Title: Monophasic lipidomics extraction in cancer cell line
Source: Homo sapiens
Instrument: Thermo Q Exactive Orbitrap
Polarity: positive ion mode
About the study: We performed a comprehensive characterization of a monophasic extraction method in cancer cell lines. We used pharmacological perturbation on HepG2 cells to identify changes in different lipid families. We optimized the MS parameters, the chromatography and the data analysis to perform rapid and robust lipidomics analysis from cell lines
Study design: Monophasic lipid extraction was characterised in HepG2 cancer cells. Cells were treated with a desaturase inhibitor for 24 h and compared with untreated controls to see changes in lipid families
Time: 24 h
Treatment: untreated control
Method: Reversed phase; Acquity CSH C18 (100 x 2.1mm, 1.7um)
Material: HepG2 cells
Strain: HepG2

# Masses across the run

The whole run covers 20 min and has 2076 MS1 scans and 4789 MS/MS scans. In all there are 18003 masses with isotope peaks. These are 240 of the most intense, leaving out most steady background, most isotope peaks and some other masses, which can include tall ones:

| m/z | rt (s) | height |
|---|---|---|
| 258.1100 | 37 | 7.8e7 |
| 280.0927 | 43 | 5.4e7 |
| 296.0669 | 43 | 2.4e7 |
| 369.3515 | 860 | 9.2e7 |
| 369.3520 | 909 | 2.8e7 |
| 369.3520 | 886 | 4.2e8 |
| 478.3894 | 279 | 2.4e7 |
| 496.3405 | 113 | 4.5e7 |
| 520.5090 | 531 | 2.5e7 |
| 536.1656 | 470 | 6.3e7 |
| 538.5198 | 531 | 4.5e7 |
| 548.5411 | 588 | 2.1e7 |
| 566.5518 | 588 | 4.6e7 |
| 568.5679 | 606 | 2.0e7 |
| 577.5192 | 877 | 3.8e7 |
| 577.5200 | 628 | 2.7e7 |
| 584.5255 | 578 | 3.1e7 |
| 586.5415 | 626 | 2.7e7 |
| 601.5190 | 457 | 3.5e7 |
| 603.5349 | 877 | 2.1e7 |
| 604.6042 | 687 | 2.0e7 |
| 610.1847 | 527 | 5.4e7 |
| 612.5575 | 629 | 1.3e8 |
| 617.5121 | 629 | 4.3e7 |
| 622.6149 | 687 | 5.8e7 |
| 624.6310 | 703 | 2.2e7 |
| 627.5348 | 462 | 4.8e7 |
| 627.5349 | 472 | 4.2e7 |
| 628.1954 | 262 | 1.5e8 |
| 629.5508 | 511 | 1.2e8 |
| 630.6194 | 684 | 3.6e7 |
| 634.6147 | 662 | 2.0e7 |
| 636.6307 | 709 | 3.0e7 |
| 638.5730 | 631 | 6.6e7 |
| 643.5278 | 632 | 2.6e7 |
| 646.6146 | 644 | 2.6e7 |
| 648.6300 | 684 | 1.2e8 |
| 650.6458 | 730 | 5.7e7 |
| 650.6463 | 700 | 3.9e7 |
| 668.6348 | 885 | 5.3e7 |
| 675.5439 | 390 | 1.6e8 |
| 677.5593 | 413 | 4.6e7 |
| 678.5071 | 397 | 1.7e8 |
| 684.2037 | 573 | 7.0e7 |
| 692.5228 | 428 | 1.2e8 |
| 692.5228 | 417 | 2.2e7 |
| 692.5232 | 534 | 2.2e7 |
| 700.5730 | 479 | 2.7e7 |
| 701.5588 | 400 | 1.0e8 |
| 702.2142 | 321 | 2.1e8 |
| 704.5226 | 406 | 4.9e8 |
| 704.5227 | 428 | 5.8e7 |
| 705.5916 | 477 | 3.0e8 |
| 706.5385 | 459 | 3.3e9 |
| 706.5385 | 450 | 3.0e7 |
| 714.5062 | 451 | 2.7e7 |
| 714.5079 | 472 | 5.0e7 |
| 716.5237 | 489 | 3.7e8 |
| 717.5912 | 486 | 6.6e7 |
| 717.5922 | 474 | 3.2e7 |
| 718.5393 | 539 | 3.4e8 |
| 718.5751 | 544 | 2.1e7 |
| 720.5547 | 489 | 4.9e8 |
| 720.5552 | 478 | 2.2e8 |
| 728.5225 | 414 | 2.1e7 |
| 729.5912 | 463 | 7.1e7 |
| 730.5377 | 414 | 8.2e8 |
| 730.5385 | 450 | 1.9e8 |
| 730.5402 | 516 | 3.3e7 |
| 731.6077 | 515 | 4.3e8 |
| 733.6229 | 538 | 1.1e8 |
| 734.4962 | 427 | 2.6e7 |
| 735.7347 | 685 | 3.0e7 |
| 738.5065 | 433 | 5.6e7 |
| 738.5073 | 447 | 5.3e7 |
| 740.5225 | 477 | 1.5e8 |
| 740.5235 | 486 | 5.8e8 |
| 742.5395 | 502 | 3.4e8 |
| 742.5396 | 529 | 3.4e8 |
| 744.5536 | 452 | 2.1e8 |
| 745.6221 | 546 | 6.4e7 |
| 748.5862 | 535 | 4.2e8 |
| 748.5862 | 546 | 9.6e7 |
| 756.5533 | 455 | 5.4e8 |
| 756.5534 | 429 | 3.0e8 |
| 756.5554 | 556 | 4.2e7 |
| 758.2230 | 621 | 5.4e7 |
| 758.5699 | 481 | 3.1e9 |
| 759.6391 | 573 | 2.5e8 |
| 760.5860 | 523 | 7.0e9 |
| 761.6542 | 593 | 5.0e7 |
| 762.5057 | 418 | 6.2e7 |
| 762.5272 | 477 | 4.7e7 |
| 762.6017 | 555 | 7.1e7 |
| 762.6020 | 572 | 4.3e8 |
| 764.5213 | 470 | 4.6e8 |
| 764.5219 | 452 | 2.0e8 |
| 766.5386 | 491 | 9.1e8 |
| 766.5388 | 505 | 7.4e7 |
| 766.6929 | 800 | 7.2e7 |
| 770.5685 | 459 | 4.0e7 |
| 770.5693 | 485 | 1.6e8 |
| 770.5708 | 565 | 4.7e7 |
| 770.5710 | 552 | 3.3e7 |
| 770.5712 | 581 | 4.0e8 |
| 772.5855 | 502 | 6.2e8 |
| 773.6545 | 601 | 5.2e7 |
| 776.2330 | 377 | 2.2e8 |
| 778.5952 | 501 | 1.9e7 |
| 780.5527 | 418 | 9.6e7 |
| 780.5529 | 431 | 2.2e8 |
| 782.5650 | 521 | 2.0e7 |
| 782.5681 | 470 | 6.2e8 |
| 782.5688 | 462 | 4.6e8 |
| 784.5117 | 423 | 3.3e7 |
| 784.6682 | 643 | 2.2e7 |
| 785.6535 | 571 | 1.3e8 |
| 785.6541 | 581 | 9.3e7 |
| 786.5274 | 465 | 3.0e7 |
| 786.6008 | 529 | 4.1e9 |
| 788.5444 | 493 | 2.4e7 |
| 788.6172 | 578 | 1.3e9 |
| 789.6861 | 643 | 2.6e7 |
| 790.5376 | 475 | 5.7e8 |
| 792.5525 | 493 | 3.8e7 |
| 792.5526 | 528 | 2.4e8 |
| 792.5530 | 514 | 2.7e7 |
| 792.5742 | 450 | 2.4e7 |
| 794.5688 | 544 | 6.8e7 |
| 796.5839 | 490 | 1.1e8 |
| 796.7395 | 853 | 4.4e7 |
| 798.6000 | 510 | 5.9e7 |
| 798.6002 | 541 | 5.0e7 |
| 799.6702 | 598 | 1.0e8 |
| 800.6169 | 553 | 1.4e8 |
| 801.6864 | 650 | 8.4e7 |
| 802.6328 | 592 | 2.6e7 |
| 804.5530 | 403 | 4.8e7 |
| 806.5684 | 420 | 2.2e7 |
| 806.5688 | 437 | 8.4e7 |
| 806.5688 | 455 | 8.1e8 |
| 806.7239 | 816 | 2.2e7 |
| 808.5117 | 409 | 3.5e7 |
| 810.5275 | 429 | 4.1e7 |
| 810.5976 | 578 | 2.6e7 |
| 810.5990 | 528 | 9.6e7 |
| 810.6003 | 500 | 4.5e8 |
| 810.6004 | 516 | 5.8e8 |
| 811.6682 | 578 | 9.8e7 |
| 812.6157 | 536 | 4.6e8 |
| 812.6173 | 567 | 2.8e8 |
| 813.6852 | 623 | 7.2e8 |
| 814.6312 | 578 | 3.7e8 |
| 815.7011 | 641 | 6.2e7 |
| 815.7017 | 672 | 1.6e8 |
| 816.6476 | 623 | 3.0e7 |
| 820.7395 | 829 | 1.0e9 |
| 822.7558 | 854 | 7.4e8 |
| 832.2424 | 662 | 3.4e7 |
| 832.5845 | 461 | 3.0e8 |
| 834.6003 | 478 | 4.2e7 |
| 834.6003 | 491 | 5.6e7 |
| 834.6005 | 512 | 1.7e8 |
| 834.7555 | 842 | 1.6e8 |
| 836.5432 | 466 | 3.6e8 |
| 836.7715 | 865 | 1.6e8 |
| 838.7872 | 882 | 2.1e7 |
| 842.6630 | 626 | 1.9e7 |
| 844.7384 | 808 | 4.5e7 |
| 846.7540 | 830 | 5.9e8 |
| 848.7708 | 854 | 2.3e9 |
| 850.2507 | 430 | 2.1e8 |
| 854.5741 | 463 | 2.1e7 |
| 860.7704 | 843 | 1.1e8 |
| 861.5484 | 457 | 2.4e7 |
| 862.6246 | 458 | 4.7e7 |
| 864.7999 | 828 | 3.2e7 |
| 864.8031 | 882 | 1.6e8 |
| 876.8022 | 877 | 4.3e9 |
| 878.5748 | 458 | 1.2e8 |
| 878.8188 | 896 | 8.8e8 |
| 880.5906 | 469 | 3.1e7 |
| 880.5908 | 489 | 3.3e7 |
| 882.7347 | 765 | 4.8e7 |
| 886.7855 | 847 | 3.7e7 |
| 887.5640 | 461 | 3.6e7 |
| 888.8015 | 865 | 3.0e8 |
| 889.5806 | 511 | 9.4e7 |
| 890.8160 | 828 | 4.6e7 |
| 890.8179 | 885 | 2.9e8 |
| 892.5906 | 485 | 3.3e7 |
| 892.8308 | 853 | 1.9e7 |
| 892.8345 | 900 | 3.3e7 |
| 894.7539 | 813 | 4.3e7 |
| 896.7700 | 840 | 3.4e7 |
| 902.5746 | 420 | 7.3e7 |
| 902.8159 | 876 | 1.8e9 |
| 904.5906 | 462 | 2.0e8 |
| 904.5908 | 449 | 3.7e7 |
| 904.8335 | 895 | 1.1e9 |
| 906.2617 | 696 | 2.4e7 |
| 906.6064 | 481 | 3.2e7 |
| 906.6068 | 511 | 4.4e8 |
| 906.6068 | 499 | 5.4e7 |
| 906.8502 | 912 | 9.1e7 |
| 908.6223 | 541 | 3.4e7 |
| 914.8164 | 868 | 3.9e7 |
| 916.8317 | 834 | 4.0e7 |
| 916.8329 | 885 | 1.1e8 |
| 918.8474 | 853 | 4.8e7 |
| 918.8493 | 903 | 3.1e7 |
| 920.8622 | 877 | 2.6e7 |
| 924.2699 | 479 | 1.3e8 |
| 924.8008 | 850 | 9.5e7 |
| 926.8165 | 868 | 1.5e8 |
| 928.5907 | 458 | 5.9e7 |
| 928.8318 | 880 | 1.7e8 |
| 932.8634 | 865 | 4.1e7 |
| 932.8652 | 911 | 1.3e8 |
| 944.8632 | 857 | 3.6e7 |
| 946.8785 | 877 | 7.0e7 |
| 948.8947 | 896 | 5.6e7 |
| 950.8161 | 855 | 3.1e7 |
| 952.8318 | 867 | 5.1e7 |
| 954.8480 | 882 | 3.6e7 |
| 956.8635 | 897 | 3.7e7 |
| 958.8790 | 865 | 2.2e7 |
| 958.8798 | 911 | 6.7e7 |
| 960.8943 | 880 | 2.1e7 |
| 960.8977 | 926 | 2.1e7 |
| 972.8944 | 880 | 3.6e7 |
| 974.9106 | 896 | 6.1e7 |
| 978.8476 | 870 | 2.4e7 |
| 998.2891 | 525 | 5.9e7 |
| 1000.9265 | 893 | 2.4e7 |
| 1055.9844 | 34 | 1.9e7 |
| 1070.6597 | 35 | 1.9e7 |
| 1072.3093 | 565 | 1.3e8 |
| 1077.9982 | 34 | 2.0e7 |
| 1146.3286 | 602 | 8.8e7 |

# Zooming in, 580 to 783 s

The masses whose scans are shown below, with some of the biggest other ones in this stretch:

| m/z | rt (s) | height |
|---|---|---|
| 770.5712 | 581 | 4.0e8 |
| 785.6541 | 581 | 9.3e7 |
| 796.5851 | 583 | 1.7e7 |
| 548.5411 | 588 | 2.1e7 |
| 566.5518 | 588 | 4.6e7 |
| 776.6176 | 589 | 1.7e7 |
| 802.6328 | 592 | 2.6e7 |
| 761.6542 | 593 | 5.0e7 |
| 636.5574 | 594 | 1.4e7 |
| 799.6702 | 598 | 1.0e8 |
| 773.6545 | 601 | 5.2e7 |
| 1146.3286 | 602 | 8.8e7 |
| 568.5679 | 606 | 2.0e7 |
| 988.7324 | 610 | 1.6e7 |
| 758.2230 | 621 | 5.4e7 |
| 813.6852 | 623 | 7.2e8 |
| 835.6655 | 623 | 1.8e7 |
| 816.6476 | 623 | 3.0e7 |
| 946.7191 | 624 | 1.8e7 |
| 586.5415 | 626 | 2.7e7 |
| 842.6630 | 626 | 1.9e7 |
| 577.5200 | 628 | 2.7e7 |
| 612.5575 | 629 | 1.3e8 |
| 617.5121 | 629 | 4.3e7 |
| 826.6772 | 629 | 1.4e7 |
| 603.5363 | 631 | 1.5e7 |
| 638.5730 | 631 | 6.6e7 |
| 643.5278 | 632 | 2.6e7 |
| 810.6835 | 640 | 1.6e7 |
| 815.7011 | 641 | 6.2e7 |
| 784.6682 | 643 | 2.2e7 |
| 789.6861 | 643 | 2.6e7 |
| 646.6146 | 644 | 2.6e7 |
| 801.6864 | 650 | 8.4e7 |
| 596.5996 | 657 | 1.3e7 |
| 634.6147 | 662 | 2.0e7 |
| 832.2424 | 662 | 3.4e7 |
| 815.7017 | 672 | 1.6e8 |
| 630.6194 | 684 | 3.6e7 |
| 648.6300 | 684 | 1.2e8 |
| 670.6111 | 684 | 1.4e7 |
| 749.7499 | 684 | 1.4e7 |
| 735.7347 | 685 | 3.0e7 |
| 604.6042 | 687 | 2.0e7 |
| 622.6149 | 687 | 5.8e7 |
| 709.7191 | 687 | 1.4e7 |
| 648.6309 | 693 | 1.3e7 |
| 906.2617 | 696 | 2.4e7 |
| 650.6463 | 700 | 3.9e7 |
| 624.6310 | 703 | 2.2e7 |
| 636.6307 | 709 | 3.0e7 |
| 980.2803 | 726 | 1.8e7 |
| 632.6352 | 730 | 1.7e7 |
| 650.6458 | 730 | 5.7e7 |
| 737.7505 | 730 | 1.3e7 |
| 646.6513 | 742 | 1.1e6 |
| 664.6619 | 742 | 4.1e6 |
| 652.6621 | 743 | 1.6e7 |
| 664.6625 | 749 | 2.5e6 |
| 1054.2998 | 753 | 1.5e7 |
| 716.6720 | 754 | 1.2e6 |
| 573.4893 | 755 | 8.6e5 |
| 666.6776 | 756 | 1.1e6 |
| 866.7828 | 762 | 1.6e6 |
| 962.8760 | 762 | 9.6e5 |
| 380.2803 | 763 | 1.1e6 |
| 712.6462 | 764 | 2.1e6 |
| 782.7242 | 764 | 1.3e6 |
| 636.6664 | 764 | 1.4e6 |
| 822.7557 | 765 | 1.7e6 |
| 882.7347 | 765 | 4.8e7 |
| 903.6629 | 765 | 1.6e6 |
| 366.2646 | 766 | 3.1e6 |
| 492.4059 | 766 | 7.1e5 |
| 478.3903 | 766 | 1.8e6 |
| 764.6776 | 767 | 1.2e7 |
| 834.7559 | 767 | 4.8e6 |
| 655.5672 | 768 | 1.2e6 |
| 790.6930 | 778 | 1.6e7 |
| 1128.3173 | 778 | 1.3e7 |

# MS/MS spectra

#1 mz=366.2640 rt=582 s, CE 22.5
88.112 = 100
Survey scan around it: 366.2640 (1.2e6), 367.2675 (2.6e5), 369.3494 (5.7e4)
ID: Composition C21H36NO4+; not identified further. A better scan would help confirm this.
Assigned peaks:
  88.112 C5H14N+

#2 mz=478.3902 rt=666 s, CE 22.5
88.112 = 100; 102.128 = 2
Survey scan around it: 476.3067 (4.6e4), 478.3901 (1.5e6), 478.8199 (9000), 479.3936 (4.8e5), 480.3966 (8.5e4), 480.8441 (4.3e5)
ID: Composition C29H52NO4+; not identified further.
Assigned peaks:
  88.112 C5H14N+

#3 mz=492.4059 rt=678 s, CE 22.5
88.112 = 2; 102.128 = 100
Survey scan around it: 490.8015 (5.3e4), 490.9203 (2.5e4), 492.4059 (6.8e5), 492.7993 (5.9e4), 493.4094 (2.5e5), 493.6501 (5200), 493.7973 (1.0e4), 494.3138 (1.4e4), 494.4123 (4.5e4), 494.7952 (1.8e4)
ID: Best ion formula, uncertain: C30H54NO4+.
Assigned peaks:
  102.128 C6H16N+

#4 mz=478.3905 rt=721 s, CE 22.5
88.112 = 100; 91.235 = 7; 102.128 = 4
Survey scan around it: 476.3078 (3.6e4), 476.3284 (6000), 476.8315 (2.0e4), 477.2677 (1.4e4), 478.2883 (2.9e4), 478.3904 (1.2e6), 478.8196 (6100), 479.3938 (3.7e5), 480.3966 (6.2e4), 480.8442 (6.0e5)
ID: Composition C29H52NO4+; not identified further.
Assigned peaks:
  88.112 C5H14N+

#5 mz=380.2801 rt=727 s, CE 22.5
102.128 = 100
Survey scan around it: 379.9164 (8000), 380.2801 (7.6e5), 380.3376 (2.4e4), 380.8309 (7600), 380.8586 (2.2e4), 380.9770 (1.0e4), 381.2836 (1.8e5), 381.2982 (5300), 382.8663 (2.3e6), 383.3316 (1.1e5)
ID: Low-mass fragments fit 102.128 C6H16N+. Formula candidates: C22H38NO4+, score 0.70. Top candidate: [M+H]+ of C22H37NO4.

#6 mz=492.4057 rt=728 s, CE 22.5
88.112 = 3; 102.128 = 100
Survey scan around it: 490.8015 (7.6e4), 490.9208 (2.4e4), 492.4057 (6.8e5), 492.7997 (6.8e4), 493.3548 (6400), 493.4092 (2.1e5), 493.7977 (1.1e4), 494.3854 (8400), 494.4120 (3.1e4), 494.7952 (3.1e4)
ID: Best ion formula, uncertain: C30H54NO4+.
Assigned peaks:
  102.128 C6H16N+

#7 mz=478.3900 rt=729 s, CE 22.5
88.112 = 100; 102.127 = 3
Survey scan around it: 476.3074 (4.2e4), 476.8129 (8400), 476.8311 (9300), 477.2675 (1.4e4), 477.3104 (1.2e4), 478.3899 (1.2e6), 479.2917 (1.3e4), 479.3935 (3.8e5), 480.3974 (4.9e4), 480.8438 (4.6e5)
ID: Composition C29H52NO4+; not identified further.
Assigned peaks:
  88.112 C5H14N+

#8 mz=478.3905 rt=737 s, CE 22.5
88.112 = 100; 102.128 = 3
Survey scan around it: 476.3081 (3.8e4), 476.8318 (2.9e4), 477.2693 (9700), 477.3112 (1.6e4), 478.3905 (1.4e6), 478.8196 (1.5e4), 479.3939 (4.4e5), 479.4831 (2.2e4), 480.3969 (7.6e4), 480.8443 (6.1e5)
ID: Composition C29H52NO4+; not identified further.
Assigned peaks:
  88.112 C5H14N+

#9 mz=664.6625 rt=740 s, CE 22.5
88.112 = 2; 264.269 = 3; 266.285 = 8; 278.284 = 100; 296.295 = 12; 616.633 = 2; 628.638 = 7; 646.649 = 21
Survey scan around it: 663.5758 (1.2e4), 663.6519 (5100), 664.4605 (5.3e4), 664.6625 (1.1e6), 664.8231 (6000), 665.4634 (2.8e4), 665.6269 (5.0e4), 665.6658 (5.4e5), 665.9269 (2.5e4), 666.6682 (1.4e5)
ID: C43H86NO3+; most likely C43H85NO3 as [M+H]+. No structure assigned. Class: Sphingolipids.
Assigned peaks:
  266.285 C18H36N+
  278.284 C19H36N+
  296.295 C19H38NO+
  628.638 C43H82NO+ loss of 2 H2O
  646.649 C43H84NO2+ loss of H2O

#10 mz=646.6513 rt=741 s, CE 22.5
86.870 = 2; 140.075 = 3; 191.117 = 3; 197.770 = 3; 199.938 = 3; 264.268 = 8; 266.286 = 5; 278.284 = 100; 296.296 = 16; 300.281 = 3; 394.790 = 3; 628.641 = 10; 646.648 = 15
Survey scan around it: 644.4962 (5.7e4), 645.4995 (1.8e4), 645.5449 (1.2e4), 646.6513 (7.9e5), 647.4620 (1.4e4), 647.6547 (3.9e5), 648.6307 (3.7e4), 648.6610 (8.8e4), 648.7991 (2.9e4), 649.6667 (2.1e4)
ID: Appears at about the same time as scan 9, and the two masses fit one molecule, C43H85NO3, as [M+H]+ there and [M+H-H2O]+ here. The ion is then C43H84NO2+.
Assigned peaks:
  264.268 C18H34N+
  266.286 C18H36N+
  278.284 C19H36N+
  296.296 C19H38NO+
  628.641 C43H82NO+ loss of H2O
  646.648 C43H84NO2+ precursor

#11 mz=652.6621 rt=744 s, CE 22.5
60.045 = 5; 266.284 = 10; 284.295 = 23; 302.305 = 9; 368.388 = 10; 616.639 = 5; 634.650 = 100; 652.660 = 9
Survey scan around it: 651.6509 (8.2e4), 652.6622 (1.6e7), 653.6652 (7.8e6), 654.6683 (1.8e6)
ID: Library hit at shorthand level: Cer 42:0;O2 | C42H85NO3 | [M+H]+.
Assigned peaks:
  266.284 C18H36N+
  284.295 C18H38NO+
  302.305 C18H40NO2+
  368.388 C24H50NO+
  616.639 C42H82NO+ loss of 2 H2O
  634.650 C42H84NO2+ loss of H2O
  652.660 C42H86NO3+ precursor

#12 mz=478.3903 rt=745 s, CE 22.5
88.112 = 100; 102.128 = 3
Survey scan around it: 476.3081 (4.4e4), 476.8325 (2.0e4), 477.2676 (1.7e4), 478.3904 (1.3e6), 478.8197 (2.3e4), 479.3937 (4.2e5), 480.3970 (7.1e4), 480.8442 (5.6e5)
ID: Composition C29H52NO4+; not identified further.
Assigned peaks:
  88.112 C5H14N+

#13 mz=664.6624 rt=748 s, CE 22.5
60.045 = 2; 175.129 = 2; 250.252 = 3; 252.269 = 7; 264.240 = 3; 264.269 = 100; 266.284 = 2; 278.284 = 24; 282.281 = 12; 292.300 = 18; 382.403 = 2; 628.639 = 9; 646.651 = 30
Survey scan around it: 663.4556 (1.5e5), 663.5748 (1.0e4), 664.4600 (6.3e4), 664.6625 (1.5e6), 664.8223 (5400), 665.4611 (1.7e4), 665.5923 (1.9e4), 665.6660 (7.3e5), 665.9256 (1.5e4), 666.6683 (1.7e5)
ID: Cer 18:1;O2/25:0, C43H85NO3, [M+H]+; ceramide by its class-specific fragments.
Assigned peaks:
  252.269 C17H34N+
  264.269 C18H34N+
  278.284 C19H36N+
  282.281 C18H36NO+
  292.300 C20H38N+
  628.639 C43H82NO+ loss of 2 H2O
  646.651 C43H84NO2+ loss of H2O

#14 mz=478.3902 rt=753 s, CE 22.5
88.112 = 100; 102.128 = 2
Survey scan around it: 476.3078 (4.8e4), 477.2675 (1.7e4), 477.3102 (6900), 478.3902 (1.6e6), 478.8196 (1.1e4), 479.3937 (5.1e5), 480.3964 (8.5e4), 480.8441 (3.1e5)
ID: Composition C29H52NO4+; not identified further.
Assigned peaks:
  88.112 C5H14N+

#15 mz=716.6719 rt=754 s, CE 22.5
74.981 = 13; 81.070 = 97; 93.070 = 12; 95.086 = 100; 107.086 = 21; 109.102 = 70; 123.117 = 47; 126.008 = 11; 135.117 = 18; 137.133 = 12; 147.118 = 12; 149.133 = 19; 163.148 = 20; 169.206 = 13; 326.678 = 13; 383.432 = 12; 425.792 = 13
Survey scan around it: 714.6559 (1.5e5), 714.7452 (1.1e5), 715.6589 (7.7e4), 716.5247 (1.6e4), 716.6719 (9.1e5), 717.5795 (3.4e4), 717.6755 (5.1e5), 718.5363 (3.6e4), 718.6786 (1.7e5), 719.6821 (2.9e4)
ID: Ion C50H86NO+; neutral C50H82O, RDBE 10; structure open.
Assigned peaks:
  81.070 C6H9+
  93.070 C7H9+
  95.086 C7H11+
  107.086 C8H11+
  109.102 C8H13+
  123.117 C9H15+
  135.117 C10H15+
  137.133 C10H17+
  147.118 C11H15+
  149.133 C11H17+
  163.148 C12H19+

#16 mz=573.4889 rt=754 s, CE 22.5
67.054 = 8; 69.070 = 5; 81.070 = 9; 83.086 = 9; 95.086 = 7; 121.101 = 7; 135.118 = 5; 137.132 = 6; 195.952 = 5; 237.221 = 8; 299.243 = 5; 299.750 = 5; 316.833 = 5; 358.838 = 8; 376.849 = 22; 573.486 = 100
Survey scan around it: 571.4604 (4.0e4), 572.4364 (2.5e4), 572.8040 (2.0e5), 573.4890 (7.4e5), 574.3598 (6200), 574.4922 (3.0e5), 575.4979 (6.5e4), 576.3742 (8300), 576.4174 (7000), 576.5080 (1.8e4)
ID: Low-mass fragments fit 137.132 C10H17+, 121.101 C9H13+, 95.086 C7H11+, 83.086 C6H11+, 81.070 C6H9+, 69.070 C5H9+, 67.054 C5H7+.

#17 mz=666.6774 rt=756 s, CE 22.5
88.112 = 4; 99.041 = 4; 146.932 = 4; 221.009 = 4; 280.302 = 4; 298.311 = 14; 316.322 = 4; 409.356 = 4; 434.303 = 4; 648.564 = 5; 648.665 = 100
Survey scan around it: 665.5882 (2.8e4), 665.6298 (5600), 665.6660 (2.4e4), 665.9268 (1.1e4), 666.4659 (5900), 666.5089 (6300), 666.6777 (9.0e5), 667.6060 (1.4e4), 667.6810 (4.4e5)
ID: Tentatively the lipid Cer 43:0;O2 (C43H87NO3, [M+H]+).
Assigned peaks:
  298.311 C19H40NO+
  316.322 C19H42NO2+
  648.665 C43H86NO2+ loss of H2O

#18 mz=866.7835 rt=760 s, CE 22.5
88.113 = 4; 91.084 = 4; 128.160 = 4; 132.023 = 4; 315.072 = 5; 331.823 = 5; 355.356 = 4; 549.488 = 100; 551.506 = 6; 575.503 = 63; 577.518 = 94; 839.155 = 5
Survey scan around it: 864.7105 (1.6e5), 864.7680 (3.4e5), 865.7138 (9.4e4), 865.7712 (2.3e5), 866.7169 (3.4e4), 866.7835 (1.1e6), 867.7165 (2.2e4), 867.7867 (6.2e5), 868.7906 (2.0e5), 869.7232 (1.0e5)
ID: Best ion formula, uncertain: C53H104NO7+.
Assigned peaks:
  355.356 C23H47O2+
  549.488 C35H65O4+
  551.506 C35H67O4+
  577.518 C37H69O4+

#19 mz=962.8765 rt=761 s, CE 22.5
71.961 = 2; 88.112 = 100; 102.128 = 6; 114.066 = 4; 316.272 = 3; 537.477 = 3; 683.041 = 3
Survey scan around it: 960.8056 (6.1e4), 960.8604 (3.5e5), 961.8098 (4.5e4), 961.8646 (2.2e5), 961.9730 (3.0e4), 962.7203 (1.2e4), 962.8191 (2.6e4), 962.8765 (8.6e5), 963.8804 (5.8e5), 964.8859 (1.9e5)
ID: Low-mass fragments fit 102.128 C6H16N+, 88.112 C5H14N+.

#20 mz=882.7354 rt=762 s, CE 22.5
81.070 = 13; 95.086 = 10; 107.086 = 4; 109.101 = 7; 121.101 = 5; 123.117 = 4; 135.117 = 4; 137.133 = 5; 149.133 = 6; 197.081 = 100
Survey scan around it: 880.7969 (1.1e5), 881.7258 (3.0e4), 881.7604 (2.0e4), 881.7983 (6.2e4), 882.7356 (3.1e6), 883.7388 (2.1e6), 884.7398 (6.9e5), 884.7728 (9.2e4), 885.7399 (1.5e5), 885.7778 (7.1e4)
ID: Likely Ubiquinol, COc1c(O)c(C)c(CC=C(C)CCC=C(C)CCC=C(C)CCC=C(C)CCC=C(C)CCC=C(C)CCC=C(C)CCC=C(C)CCC=C(C)CCC=C(C)C)c(O)c1OC (C59H92O4, [M+NH4]+).
Assigned peaks:
  81.070 C6H9+
  95.086 C7H11+
  109.101 C8H13+
  121.101 C9H13+
  137.133 C10H17+ (piece *CC=C(C)CCC=C(C)C)
  149.133 C11H17+
  197.081 C10H13O4+ (piece *Cc1c(C)c(O)c(OC)c(OC)c1O)
Possible structures for C59H92O4 [M+NH4]+ (probability):
  Ubiquinol, COc1c(O)c(C)c(CC=C(C)CCC=C(C)CCC=C(C)CCC=C(C)CCC=C(C)CCC=C(C)CCC=C(C)CCC=C(C)CCC=C(C)CCC=C(C)C)c(O)c1OC: 74%
  other: 26%

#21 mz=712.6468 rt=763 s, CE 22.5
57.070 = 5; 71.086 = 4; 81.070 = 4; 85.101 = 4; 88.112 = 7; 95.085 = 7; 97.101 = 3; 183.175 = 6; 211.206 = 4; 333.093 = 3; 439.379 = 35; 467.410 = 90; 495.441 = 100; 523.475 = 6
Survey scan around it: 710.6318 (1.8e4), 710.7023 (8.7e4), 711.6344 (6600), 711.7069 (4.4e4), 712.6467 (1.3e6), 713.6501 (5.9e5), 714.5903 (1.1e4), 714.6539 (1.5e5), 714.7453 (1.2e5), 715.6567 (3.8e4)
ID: [M+NH4]+ of TG 40:0, C43H82O6 (rule-based lipid annotation). Sum composition; the individual chains are not resolved.
Assigned peaks:
  57.070 C4H9+
  81.070 C6H9+
  85.101 C6H13+
  88.112 C5H14N+
  95.085 C7H11+
  183.175 C12H23O+
  211.206 C14H27O+
  439.379 C27H51O4+
  467.410 C29H55O4+
  495.441 C31H59O4+
  523.475 C33H63O4+

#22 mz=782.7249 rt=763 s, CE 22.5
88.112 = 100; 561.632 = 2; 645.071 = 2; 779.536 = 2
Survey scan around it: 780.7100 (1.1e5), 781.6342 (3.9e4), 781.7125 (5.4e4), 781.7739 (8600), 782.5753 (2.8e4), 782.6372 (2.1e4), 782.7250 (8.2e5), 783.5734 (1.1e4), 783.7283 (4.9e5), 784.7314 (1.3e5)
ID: Best ion formula, uncertain: C48H96NO6+.

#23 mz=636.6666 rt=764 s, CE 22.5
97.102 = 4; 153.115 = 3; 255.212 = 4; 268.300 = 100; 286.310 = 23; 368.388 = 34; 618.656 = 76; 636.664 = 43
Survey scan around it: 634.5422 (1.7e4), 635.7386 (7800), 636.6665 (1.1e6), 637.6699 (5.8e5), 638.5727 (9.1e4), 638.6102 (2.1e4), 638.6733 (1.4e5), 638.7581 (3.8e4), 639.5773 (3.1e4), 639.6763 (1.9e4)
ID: Tentatively N-[(2S,3R)-3-hydroxyoctadecan-2-yl]tetracosanamide, CCCCCCCCCCCCCCCCCCCCCCCC(=O)NC(C)C(O)CCCCCCCCCCCCCCC or a related isomer (C42H85NO2, [M+H]+).
Assigned peaks:
  268.300 C18H38N+
  286.310 C18H40NO+
  368.388 C24H50NO+
  618.656 C42H84NO+ loss of H2O
  636.664 C42H86NO2+ precursor

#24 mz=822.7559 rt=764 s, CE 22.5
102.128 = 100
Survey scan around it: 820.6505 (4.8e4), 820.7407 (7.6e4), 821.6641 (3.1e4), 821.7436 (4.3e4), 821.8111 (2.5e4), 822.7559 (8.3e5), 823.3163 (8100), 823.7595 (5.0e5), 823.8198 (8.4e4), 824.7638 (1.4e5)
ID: Best ion formula, uncertain: C51H100NO6+.

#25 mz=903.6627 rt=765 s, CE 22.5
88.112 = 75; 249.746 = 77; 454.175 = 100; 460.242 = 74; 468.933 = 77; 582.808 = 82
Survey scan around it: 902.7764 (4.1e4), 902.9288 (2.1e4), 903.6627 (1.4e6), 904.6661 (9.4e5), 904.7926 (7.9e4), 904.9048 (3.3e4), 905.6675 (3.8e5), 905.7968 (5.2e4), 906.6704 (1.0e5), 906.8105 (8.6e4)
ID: Elutes with scan 20, and together they fit one molecule, C59H92O4, as [M+NH4]+ there and [M+K]+ here. That would make the ion C59H92KO4+.

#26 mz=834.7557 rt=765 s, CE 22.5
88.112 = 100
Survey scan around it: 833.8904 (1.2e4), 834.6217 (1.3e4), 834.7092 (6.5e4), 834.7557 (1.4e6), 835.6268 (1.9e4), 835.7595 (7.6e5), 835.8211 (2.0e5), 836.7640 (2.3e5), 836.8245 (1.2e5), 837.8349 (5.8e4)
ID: Best ion formula, uncertain: C52H100NO6+.

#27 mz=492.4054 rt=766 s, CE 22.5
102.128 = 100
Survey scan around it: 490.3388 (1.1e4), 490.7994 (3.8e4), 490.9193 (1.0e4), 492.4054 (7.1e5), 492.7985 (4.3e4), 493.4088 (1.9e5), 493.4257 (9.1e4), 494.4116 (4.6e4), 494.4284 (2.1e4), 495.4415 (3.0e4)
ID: Best ion formula, uncertain: C30H54NO4+.
Assigned peaks:
  102.128 C6H16N+

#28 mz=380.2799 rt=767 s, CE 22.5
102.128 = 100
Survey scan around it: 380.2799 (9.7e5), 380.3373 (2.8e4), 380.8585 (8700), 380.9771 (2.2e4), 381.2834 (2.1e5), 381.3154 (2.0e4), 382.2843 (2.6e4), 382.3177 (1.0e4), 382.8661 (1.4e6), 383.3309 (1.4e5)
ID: Best ion formula, uncertain: C22H38NO4+. A better scan would help confirm this.
Assigned peaks:
  102.128 C6H16N+

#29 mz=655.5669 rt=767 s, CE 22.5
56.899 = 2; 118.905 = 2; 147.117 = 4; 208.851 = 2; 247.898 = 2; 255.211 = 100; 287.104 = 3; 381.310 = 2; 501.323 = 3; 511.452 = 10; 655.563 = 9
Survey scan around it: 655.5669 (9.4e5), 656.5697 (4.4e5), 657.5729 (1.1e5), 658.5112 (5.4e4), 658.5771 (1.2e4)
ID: Formula candidates: C43H75O4+, score 0.60. Top candidate: [M+H]+ of C43H74O4. Under C43H75O4+: assigned ions: 511.452 C35H59O2+, 255.211 C19H27+, 147.117 C11H15+.

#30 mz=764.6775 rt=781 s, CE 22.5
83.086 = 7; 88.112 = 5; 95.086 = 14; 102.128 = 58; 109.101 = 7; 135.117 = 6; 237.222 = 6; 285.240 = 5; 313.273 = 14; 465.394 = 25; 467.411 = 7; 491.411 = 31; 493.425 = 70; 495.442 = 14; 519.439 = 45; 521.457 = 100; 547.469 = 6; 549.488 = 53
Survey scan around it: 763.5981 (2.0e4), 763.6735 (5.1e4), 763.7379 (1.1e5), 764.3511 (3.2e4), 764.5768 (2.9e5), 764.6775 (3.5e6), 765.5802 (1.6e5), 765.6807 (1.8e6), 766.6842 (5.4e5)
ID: Composition C47H90NO6+; not identified further. Class: Glycerolipids.
Assigned peaks:
  83.086 C6H11+
  95.086 C7H11+
  109.101 C8H13+
  135.117 C10H15+
  237.222 C16H29O+
  313.273 C19H37O3+
  465.394 C29H53O4+
  467.411 C29H55O4+
  491.411 C31H55O4+
  493.425 C31H57O4+
  495.442 C31H59O4+
  519.439 C33H59O4+
  521.457 C33H61O4+
  549.488 C35H65O4+

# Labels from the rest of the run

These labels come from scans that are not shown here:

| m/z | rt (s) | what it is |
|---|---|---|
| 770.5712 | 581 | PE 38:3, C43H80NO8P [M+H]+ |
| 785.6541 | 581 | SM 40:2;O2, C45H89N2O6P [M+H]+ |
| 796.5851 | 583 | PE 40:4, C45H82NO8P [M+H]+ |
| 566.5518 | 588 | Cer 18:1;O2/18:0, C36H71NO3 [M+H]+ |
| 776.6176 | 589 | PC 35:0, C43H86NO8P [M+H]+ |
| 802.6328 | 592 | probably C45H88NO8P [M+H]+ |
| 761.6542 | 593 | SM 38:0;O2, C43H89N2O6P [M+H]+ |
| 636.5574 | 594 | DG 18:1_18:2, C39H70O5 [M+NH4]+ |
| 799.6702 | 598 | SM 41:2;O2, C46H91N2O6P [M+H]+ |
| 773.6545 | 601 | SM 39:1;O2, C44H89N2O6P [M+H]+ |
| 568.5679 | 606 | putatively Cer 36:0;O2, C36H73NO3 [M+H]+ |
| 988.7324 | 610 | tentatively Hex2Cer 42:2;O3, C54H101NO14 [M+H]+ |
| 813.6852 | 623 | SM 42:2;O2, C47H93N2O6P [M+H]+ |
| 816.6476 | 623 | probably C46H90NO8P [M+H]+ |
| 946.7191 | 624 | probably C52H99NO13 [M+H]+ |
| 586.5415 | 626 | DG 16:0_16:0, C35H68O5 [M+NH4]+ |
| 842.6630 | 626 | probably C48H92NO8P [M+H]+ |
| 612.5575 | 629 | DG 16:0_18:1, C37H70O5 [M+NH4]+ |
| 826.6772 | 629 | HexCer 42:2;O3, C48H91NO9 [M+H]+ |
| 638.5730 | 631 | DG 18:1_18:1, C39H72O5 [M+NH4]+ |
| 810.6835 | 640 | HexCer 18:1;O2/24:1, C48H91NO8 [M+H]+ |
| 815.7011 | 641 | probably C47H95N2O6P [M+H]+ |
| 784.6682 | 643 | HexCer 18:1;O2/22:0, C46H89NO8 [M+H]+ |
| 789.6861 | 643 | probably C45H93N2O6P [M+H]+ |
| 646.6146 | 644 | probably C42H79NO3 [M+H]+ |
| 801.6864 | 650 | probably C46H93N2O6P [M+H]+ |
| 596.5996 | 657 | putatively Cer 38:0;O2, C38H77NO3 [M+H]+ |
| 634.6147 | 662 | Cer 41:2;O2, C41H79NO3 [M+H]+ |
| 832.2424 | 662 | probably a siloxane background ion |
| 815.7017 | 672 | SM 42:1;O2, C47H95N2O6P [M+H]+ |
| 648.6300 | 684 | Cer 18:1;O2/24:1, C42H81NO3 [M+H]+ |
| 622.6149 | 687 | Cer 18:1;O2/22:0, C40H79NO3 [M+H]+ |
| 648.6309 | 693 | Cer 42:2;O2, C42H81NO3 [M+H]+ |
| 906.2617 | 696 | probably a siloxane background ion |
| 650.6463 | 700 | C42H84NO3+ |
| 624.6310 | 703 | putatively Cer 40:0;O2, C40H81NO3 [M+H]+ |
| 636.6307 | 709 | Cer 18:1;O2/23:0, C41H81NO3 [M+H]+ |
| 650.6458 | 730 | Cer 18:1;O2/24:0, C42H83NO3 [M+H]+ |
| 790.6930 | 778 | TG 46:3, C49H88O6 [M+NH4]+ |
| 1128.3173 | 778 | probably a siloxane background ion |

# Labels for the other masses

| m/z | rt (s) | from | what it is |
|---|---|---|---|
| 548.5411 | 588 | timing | probably [M+H-H2O]+ of the molecule that gives 566.5518 (Cer 18:1;O2/18:0) |
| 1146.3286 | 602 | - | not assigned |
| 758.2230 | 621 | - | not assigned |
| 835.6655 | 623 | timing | probably [M+Na]+ of the molecule that gives 813.6852 (SM 42:2;O2) |
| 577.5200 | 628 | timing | probably [M+H-H2O]+ of the molecule that gives 612.5575 (DG 16:0_18:1) |
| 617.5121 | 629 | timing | probably [M+Na]+ of the molecule that gives 612.5575 (DG 16:0_18:1) |
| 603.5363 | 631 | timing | probably [M+H-H2O]+ of the molecule that gives 638.5730 (DG 18:1_18:1) |
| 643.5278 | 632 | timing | probably [M+Na]+ of the molecule that gives 638.5730 (DG 18:1_18:1) |
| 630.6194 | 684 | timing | probably [M+H-H2O]+ of the molecule that gives 648.6300 (Cer 18:1;O2/24:1) |
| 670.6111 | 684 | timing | probably [M+Na]+ of the molecule that gives 648.6300 (Cer 18:1;O2/24:1) |
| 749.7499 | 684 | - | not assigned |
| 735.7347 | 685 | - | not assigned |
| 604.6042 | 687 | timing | probably [M+H-H2O]+ of the molecule that gives 622.6149 (Cer 18:1;O2/22:0) |
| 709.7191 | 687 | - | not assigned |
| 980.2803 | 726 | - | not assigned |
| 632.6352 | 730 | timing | probably [M+H-H2O]+ of the molecule that gives 650.6458 (Cer 18:1;O2/24:0) |
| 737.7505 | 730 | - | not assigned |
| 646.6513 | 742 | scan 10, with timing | probably [M+H-H2O]+ of the molecule that gives 664.6619 (C43H85NO3) |
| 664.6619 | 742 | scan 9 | probably C43H85NO3 [M+H]+ |
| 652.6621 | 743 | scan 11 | putatively Cer 42:0;O2, C42H85NO3 [M+H]+ |
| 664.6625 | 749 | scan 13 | Cer 18:1;O2/25:0, C43H85NO3 [M+H]+ |
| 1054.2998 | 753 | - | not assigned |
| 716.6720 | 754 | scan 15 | C50H86NO+ |
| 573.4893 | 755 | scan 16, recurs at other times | not assigned (perhaps background, or a peak's tail) |
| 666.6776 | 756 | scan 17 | tentatively Cer 43:0;O2, C43H87NO3 [M+H]+ |
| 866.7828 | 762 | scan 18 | tentatively C53H104NO7+ |
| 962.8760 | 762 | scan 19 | not assigned |
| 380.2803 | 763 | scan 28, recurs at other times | tentatively C22H38NO4+ (perhaps background, or a peak's tail) |
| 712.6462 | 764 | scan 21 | TG 40:0, C43H82O6 [M+NH4]+ |
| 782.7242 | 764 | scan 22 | tentatively C48H96NO6+ |
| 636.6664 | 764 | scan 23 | tentatively N-[(2S,3R)-3-hydroxyoctadecan-2-yl]tetracosanamide or an isomer, C42H85NO2 [M+H]+ |
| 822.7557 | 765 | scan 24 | tentatively C51H100NO6+ |
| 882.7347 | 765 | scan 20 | likely Ubiquinol, C59H92O4 [M+NH4]+ |
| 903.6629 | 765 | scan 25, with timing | probably [M+K]+ of the molecule that gives 882.7347 (likely Ubiquinol) |
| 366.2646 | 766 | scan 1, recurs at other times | probably C21H36NO4+ (perhaps background, or a peak's tail) |
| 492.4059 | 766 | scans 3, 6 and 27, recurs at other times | tentatively C30H54NO4+ (perhaps background, or a peak's tail) |
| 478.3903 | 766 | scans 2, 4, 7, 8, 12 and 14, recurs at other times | C29H52NO4+ (perhaps background, or a peak's tail) |
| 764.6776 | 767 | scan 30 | C47H90NO6+ |
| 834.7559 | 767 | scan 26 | tentatively C52H100NO6+ |
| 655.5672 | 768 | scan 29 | not assigned |

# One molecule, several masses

- At 588 s, 2 masses probably come from one molecule, Cer 18:1;O2/18:0 (C36H71NO3): 566.5518 [M+H]+ and 548.5411 [M+H-H2O]+.
- At 623 s, 2 masses probably come from one molecule, SM 42:2;O2 (C47H93N2O6P): 813.6852 [M+H]+ and 835.6655 [M+Na]+.
- At 629 s, 3 masses probably come from one molecule, DG 16:0_18:1 (C37H70O5): 612.5575 [M+NH4]+, 617.5121 [M+Na]+ and 577.5200 [M+H-H2O]+.
- At 631 s, 3 masses probably come from one molecule, DG 18:1_18:1 (C39H72O5): 638.5730 [M+NH4]+, 643.5278 [M+Na]+ and 603.5363 [M+H-H2O]+.
- At 684 s, 3 masses probably come from one molecule, Cer 18:1;O2/24:1 (C42H81NO3): 648.6300 [M+H]+, 670.6111 [M+Na]+ and 630.6194 [M+H-H2O]+.
- At 687 s, 2 masses probably come from one molecule, Cer 18:1;O2/22:0 (C40H79NO3): 622.6149 [M+H]+ and 604.6042 [M+H-H2O]+.
- At 730 s, 2 masses probably come from one molecule, Cer 18:1;O2/24:0 (C42H83NO3): 650.6458 [M+H]+ and 632.6352 [M+H-H2O]+.
- At 742 s, 2 masses probably come from one molecule, C43H85NO3: 664.6619 [M+H]+ and 646.6513 [M+H-H2O]+.
- At 765 s, 2 masses probably come from one molecule, likely Ubiquinol (C59H92O4): 882.7347 [M+NH4]+ and 903.6629 [M+K]+.